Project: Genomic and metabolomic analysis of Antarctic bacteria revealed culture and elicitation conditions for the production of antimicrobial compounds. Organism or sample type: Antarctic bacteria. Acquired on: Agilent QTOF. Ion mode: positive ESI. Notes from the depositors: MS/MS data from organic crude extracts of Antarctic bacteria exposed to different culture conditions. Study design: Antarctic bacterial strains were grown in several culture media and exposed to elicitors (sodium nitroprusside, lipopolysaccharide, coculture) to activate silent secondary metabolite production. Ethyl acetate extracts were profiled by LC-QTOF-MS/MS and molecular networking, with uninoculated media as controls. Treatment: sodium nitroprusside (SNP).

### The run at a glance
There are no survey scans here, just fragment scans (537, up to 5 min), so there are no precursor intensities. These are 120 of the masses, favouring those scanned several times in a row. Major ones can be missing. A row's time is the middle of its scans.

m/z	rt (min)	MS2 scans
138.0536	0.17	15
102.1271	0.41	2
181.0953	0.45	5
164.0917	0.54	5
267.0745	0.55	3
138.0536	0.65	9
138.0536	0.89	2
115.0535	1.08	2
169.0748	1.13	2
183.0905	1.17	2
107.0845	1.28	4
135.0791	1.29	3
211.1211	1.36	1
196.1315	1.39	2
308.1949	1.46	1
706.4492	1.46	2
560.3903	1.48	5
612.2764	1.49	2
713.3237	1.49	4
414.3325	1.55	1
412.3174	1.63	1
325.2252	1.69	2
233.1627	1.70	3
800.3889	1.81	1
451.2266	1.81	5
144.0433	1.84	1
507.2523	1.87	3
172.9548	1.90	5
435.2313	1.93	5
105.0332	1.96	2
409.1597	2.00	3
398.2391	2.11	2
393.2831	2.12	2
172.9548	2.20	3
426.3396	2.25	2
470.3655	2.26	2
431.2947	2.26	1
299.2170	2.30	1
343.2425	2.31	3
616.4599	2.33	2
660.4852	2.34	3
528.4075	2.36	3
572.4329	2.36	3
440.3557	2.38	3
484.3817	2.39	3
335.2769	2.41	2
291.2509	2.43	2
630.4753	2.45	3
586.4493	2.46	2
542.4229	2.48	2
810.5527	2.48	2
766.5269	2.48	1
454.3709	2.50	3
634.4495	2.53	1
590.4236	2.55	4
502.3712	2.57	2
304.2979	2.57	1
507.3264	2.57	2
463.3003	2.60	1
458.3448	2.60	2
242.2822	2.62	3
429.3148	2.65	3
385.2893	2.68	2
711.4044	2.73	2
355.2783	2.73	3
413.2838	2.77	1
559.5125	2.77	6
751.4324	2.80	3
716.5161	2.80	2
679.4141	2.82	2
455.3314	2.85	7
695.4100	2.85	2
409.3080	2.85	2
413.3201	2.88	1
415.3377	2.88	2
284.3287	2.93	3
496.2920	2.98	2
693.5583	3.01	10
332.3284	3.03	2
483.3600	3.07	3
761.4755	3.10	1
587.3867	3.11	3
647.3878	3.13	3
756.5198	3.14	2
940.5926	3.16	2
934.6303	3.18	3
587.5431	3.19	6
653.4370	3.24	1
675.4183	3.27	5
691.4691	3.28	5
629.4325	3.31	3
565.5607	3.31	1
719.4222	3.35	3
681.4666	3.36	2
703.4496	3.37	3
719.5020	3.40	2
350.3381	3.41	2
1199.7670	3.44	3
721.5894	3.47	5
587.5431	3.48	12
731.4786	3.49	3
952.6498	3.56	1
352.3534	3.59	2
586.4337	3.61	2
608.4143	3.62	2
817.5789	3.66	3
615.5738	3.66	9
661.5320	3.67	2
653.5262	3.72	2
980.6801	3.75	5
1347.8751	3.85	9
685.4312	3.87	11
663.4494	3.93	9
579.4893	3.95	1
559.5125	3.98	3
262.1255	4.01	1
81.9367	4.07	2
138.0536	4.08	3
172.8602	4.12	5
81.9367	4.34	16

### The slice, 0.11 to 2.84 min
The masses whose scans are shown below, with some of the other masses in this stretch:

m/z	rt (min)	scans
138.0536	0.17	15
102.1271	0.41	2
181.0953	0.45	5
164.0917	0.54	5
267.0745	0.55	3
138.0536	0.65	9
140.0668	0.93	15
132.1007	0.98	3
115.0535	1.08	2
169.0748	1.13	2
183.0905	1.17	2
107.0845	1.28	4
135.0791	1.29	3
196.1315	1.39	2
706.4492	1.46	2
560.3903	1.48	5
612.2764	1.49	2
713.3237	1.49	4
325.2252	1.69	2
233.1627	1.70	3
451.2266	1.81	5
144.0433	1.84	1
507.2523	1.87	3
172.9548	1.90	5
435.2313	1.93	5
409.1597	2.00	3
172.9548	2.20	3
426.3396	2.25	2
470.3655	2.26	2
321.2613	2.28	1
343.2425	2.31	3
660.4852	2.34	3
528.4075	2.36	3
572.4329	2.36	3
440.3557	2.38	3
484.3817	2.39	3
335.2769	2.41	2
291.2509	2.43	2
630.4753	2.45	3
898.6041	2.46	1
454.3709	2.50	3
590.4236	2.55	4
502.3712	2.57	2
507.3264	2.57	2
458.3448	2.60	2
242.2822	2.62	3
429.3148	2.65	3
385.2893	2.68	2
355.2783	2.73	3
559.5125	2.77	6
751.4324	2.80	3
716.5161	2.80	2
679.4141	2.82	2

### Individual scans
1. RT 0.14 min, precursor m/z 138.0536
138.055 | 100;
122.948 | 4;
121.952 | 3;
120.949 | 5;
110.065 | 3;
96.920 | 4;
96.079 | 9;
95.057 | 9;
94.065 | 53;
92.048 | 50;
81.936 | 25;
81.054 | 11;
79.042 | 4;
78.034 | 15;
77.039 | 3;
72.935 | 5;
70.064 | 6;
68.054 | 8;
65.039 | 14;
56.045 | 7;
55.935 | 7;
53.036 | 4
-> Composition C7H8NO2+; not identified further. Estimated probability 1.00. Class: Pyridines and derivatives.
Peak formulas, by exact mass:
m/z 138.055 C7H8NO2+ (precursor)
m/z 94.065 C6H8N+ (loss of CO2)
m/z 92.048 C6H6N+ (loss of CH2O2)
m/z 78.034 C5H4N+ (loss of C2H4O2)
m/z 77.039 C6H5+ (loss of CH3NO2)
m/z 65.039 C5H5+ (loss of C2H3NO2)

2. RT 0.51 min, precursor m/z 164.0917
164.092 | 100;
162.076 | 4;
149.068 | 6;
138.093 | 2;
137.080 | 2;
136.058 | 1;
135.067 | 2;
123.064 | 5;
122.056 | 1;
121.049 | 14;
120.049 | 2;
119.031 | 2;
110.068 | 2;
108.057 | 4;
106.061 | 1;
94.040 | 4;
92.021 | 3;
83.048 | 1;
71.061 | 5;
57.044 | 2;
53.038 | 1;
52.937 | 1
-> Composition C7H10N5+; not identified further. Estimated probability 0.99. Class: Imidazopyrimidines.
Peak formulas, by exact mass:
m/z 164.092 C7H10N5+ (precursor)
m/z 137.080 C6H9N4+ (loss of HCN)
m/z 135.067 C6H7N4+ (loss of CH3N)
m/z 121.049 C5H5N4+ (loss of C2H5N)
m/z 108.057 C5H6N3+ (loss of C2H4N2)
m/z 94.040 C4H4N3+ (loss of C3H6N2)
m/z 71.061 C3H7N2+ (loss of C4H3N3)
m/z 57.044 C2H5N2+ (loss of C5H5N3)
m/z 53.038 C4H5+ (loss of C3H5N5)

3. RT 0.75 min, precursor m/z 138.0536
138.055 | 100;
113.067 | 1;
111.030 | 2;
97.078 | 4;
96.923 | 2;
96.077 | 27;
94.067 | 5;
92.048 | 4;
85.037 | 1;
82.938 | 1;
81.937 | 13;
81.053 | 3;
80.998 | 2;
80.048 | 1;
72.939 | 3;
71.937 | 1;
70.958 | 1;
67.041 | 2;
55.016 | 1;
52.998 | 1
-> Ion formula probably C7H8NO2+.

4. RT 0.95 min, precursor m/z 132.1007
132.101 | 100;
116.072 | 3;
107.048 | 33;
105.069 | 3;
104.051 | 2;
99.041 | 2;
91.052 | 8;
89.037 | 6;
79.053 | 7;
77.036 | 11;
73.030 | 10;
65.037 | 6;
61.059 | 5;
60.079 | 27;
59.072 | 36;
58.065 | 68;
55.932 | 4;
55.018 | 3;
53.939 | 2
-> Composition C6H14NO2+; not identified further. A better scan would help confirm this. Estimated probability 0.97.
Peak formulas, by exact mass:
m/z 132.101 C6H14NO2+ (precursor)
m/z 116.072 C5H10NO2+ (loss of CH4)
m/z 79.053 C6H7+ (loss of 2 H2O + NH3)
m/z 60.079 C3H10N+ (loss of C3H4O2)
m/z 58.065 C3H8N+ (loss of C3H6O2)
m/z 55.018 C3H3O+
Ranked candidates:
(2-hydroxy-3-oxopropyl)-trimethylazanium, C[N+](C)(C)CC(O)C=O as [M]+: 0.16
Beta-alanine betaine, C[N+](C)(C)CCC(=O)[O-] as [M+H]+: 0.07
something else: 0.77

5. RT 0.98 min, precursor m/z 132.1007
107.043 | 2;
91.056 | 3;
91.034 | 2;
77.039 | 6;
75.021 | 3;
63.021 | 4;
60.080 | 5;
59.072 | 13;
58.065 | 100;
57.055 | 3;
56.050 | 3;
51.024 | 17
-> Likely formula C6H13NO2 ([M+H]+, ion C6H14NO2+). Estimated probability 0.73.
Peak formulas, by exact mass:
m/z 60.080 C3H10N+ (loss of C3H4O2)
m/z 58.065 C3H8N+ (loss of C3H6O2)
m/z 51.024 C4H3+
Ranked candidates:
Alanine betaine, CC(C(=O)[O-])[N+](C)(C)C as [M+H]+: 0.29
(2-methoxy-2-oxoethyl)-trimethylazanium, COC(=O)C[N+](C)(C)C as [M]+: 0.07
Beta-alanine betaine, C[N+](C)(C)CCC(=O)[O-] as [M+H]+: 0.04
(3-hydroxy-2-oxopropyl)-trimethylazanium, C[N+](C)(C)CC(=O)CO as [M]+: 0.04
something else: 0.56

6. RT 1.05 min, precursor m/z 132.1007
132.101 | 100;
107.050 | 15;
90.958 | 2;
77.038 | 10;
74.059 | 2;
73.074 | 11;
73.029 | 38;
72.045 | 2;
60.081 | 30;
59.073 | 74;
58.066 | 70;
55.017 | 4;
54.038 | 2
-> Likely formula C6H13NO2 ([M+H]+, ion C6H14NO2+). Estimated probability 0.90.
Peak formulas, by exact mass:
m/z 132.101 C6H14NO2+ (precursor)
m/z 73.029 C3H5O2+ (loss of C3H9N)
m/z 60.081 C3H10N+ (loss of C3H4O2)
m/z 58.066 C3H8N+ (loss of C3H6O2)
m/z 55.017 C3H3O+
Ranked candidates for C6H13NO2 [M+H]+:
Beta-alanine betaine, C[N+](C)(C)CCC(=O)[O-]: 0.56
something else: 0.44

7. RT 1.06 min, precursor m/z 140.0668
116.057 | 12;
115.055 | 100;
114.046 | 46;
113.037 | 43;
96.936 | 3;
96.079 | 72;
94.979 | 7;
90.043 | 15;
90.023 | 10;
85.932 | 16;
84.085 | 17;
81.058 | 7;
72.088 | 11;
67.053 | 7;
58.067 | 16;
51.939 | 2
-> Ion formula probably C5H11NNaO2+. A better scan would help confirm this. Much of the strong signal is not assigned to this ion.

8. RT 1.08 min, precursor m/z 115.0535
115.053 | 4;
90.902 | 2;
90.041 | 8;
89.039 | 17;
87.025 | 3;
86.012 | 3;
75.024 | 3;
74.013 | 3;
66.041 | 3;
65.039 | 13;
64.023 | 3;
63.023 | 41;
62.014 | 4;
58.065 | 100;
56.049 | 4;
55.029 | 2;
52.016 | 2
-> Ion formula probably C9H7+. Possibly formed in the source. Much of the strong signal is not assigned to this ion.

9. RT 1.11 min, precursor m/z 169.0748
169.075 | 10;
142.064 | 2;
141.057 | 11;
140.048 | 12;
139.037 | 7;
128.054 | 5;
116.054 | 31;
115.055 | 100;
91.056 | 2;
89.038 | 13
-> Tentatively Norharman, c1ccc2c(c1)[nH]c1cnccc12 (C11H8N2, [M+H]+). Estimated probability 0.58. Class: Indoles and derivatives.
Peak formulas, by exact mass:
m/z 169.075 C11H9N2+ (precursor)
m/z 140.048 C10H6N+ (loss of CH3N)
m/z 115.055 C9H7+ (loss of C2H2N2)
m/z 89.038 C7H5+ (loss of C4H4N2)
Ranked candidates for C11H8N2 [M+H]+:
Norharman, c1ccc2c(c1)[nH]c1cnccc12: 0.58
5-Carboline, c1ccc2c(c1)[nH]c1ccncc12: 0.05
something else: 0.37

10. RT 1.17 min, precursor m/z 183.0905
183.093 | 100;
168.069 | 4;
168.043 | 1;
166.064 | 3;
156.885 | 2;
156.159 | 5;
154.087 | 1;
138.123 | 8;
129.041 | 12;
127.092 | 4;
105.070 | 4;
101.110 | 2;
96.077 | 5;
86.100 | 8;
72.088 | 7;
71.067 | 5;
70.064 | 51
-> Composition C12H11N2+; not identified further. A better scan would help confirm this.

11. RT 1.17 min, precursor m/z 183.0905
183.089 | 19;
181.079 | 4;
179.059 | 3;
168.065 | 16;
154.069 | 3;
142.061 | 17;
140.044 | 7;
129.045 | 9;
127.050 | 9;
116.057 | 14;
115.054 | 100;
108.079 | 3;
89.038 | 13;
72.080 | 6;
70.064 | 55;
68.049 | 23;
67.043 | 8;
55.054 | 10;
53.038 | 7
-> Likely formula C12H10N2 ([M+H]+, ion C12H11N2+). Estimated probability 0.95.
Peak formulas, by exact mass:
m/z 183.089 C12H11N2+ (precursor)
m/z 129.045 C8H5N2+ (loss of C4H6)
m/z 115.054 C9H7+ (loss of C3H4N2)
m/z 89.038 C7H5+ (loss of C5H6N2)
m/z 68.049 C4H6N+ (loss of C8H5N)
m/z 55.054 C4H7+ (loss of C8H4N2)
m/z 53.038 C4H5+ (loss of C8H6N2)
Ranked candidates for C12H10N2 [M+H]+:
Harman, Cc1nccc2c1[nH]c1ccccc12: 0.17
something else: 0.83

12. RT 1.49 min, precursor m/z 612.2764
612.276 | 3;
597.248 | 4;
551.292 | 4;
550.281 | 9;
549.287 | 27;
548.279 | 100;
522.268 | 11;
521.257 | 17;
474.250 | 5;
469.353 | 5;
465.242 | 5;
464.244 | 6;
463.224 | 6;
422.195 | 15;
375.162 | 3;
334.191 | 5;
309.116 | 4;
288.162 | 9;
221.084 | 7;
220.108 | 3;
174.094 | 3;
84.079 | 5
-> Ion formula probably C24H43N7NaO8S+. Estimated probability 0.53.
Peak formulas, by exact mass:
m/z 612.276 C24H43N7NaO8S+ (precursor)
m/z 84.079 C5H10N+

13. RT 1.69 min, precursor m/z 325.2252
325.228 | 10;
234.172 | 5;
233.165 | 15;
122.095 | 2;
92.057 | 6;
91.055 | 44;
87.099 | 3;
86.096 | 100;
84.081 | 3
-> Denatonium, C21H29N2O, [M]+, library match (level 2). SMILES CC[N+](CC)(CC(=O)Nc1c(C)cccc1C)Cc1ccccc1. Compound class: Organic acids and derivatives > Carboxylic acids and derivatives.
Peak formulas, by exact mass:
m/z 325.228 C21H29N2O+ (precursor)
m/z 233.165 C14H21N2O+ (loss of C7H8)
m/z 91.055 C7H7+ benzyl/tropylium
m/z 86.096 C5H12N+
m/z 84.081 C5H10N+

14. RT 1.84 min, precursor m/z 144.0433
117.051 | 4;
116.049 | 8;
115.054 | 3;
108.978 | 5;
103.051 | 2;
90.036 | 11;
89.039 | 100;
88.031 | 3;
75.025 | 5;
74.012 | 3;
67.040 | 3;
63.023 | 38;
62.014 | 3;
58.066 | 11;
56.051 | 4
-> Composition C9H6NO+; not identified further. Estimated probability 1.00.
Peak formulas, by exact mass:
m/z 116.049 C8H6N+ (loss of CO)
m/z 89.039 C7H5+ (loss of C2HNO)
m/z 63.023 C5H3+ (loss of C4H3NO)

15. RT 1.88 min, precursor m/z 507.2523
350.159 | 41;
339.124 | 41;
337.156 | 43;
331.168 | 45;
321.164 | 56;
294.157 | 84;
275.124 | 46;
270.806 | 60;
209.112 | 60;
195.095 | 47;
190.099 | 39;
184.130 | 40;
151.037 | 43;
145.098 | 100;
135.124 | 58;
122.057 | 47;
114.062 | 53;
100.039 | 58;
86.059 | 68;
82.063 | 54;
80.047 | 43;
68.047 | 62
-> By mass alone: 86.059 C4H8NO+.

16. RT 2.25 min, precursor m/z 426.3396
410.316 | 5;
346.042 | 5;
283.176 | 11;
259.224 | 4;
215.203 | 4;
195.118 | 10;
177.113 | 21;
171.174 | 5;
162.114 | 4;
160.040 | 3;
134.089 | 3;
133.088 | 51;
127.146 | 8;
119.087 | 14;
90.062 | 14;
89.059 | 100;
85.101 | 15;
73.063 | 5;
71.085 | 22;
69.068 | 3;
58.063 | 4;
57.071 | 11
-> Composition C21H48NO7+; not identified further. Estimated probability 0.98. Class: Organooxygen compounds.
Peak formulas, by exact mass:
m/z 283.176 C12H27O7+ (loss of C9H21N)
m/z 177.113 C8H17O4+
m/z 171.174 C11H23O+
m/z 127.146 C9H19+
m/z 119.087 C9H11+
m/z 89.059 C4H9O2+
m/z 85.101 C6H13+
m/z 73.063 C4H9O+
m/z 71.085 C5H11+
m/z 57.071 C4H9+

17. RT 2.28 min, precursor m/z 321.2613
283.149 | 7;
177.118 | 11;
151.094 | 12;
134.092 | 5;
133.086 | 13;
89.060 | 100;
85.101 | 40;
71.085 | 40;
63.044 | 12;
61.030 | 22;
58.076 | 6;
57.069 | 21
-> Likely formula C17H36O5 ([M+H]+, ion C17H37O5+). Estimated probability 0.95. Class: Organooxygen compounds.
Peak formulas, by exact mass:
m/z 151.094 C6H15O4+ (loss of C11H22O)
m/z 85.101 C6H13+
m/z 71.085 C5H11+
m/z 63.044 C2H7O2+
m/z 61.030 C2H5O2+
m/z 57.069 C4H9+

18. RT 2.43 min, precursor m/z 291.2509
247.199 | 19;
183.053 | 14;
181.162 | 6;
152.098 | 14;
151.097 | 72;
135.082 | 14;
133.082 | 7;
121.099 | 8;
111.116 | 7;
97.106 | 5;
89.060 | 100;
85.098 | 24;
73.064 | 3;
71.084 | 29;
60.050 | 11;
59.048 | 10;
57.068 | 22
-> Likely formula C16H34O4 ([M+H]+, ion C16H35O4+). Estimated probability 0.92. Class: Organooxygen compounds.
Peak formulas, by exact mass:
m/z 151.097 C6H15O4+ (loss of C10H20)
m/z 111.116 C8H15+
m/z 71.084 C5H11+
m/z 59.048 C3H7O+
Ranked candidates for C16H34O4 [M+H]+:
2-[2-(2-decoxyethoxy)ethoxy]ethanol, CCCCCCCCCCOCCOCCOCCO: 0.44
2-[2-[2-(7-methylnonoxy)ethoxy]ethoxy]ethanol, CCC(C)CCCCCCOCCOCCOCCO: 0.05
2-[2-[2-(3-methylnonoxy)ethoxy]ethoxy]ethanol, CCCCCCC(C)CCOCCOCCOCCO: 0.04
2-[2-[2-(4-methylnonoxy)ethoxy]ethoxy]ethanol, CCCCCC(C)CCCOCCOCCOCCO: 0.03
2-[2-[2-(2-methylnonoxy)ethoxy]ethoxy]ethanol, CCCCCCCC(C)COCCOCCOCCO: 0.03
something else: 0.41

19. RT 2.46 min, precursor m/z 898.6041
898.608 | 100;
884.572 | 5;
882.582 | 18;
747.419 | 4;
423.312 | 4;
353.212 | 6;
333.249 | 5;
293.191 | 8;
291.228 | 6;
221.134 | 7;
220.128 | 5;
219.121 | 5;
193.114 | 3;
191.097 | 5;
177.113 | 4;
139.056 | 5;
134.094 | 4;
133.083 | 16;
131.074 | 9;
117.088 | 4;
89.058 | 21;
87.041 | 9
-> By mass alone: 89.058 C4H9O2+.

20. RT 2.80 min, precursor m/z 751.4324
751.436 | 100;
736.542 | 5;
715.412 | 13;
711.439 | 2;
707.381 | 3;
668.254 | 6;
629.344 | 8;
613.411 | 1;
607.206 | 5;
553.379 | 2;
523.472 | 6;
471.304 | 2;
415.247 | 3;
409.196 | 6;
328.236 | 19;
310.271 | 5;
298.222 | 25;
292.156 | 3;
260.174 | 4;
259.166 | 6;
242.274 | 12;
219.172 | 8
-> Losses from the precursor: 2 H2O to 715.412.

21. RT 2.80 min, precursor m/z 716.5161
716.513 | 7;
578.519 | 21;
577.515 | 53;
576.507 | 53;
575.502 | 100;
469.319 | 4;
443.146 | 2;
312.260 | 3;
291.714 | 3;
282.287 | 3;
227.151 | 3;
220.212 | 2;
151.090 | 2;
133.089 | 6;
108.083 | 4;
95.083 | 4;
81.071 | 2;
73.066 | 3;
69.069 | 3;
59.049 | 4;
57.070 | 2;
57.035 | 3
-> PE 34:2, C39H74NO8P, [M+H]+; phosphatidylethanolamine by its class-specific fragments.
Peak formulas, by exact mass:
m/z 716.513 C39H75NO8P+ (precursor)
m/z 576.507 C33H71NO4P+ (loss of C6H4O4)
m/z 575.502 C37H67O4+ (loss of C2H8NO4P)
m/z 59.049 C3H7O+

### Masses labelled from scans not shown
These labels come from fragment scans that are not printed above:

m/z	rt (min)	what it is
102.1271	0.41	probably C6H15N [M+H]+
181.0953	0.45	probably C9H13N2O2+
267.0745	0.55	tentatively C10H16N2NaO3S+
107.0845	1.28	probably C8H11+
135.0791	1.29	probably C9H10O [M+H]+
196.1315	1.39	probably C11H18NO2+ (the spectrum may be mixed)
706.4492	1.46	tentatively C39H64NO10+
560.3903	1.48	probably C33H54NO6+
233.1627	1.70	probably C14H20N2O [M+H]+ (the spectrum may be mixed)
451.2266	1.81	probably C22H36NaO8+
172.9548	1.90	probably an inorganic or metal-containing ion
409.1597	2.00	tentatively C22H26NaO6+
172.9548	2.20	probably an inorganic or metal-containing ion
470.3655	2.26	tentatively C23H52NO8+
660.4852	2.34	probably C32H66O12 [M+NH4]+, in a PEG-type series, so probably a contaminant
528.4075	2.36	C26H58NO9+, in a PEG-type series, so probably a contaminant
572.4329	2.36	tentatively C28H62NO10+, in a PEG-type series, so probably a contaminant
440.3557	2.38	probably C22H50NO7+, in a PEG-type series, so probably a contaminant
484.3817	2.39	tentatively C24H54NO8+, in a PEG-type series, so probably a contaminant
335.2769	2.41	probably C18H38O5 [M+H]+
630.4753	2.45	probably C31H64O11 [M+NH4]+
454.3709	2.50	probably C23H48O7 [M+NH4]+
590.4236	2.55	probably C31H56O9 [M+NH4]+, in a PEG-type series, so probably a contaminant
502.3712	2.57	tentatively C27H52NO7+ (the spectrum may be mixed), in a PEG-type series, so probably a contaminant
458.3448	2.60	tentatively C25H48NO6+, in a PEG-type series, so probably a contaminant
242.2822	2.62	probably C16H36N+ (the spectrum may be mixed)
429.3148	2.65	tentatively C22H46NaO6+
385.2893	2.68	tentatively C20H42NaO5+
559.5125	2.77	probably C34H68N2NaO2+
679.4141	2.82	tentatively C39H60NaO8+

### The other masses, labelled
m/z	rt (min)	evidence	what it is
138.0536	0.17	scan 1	C7H8NO2+
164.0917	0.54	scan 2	C7H10N5+
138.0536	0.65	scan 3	tentatively C7H8NO2+
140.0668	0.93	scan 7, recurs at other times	tentatively C5H11NNaO2+ (the spectrum may be mixed) (perhaps background, or a peak's tail)
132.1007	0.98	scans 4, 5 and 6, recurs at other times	probably C6H13NO2 [M+H]+ (perhaps background, or a peak's tail)
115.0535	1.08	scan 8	tentatively C9H7+ (the spectrum may be mixed)
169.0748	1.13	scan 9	tentatively Norharman, C11H8N2 [M+H]+
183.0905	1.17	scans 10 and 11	probably C12H10N2 [M+H]+
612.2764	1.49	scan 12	tentatively C24H43N7NaO8S+
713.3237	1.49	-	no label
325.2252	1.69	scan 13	putatively Denatonium, C21H29N2O [M]+, usually a lab contaminant
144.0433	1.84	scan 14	C9H6NO+
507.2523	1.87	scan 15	no label
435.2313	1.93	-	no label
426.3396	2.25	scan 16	C21H48NO7+
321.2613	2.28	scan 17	probably C17H36O5 [M+H]+
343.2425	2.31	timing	probably [M+Na]+ of the molecule that gives 321.2613 (C17H36O5)
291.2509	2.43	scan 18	probably C16H34O4 [M+H]+
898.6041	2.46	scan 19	no label
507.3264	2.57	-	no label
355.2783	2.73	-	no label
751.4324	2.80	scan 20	no label
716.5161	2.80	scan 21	PE 34:2, C39H74NO8P [M+H]+

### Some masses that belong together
- At 2.28 min, 2 masses probably come from one molecule, C17H36O5: 321.2613 [M+H]+ and 343.2425 [M+Na]+.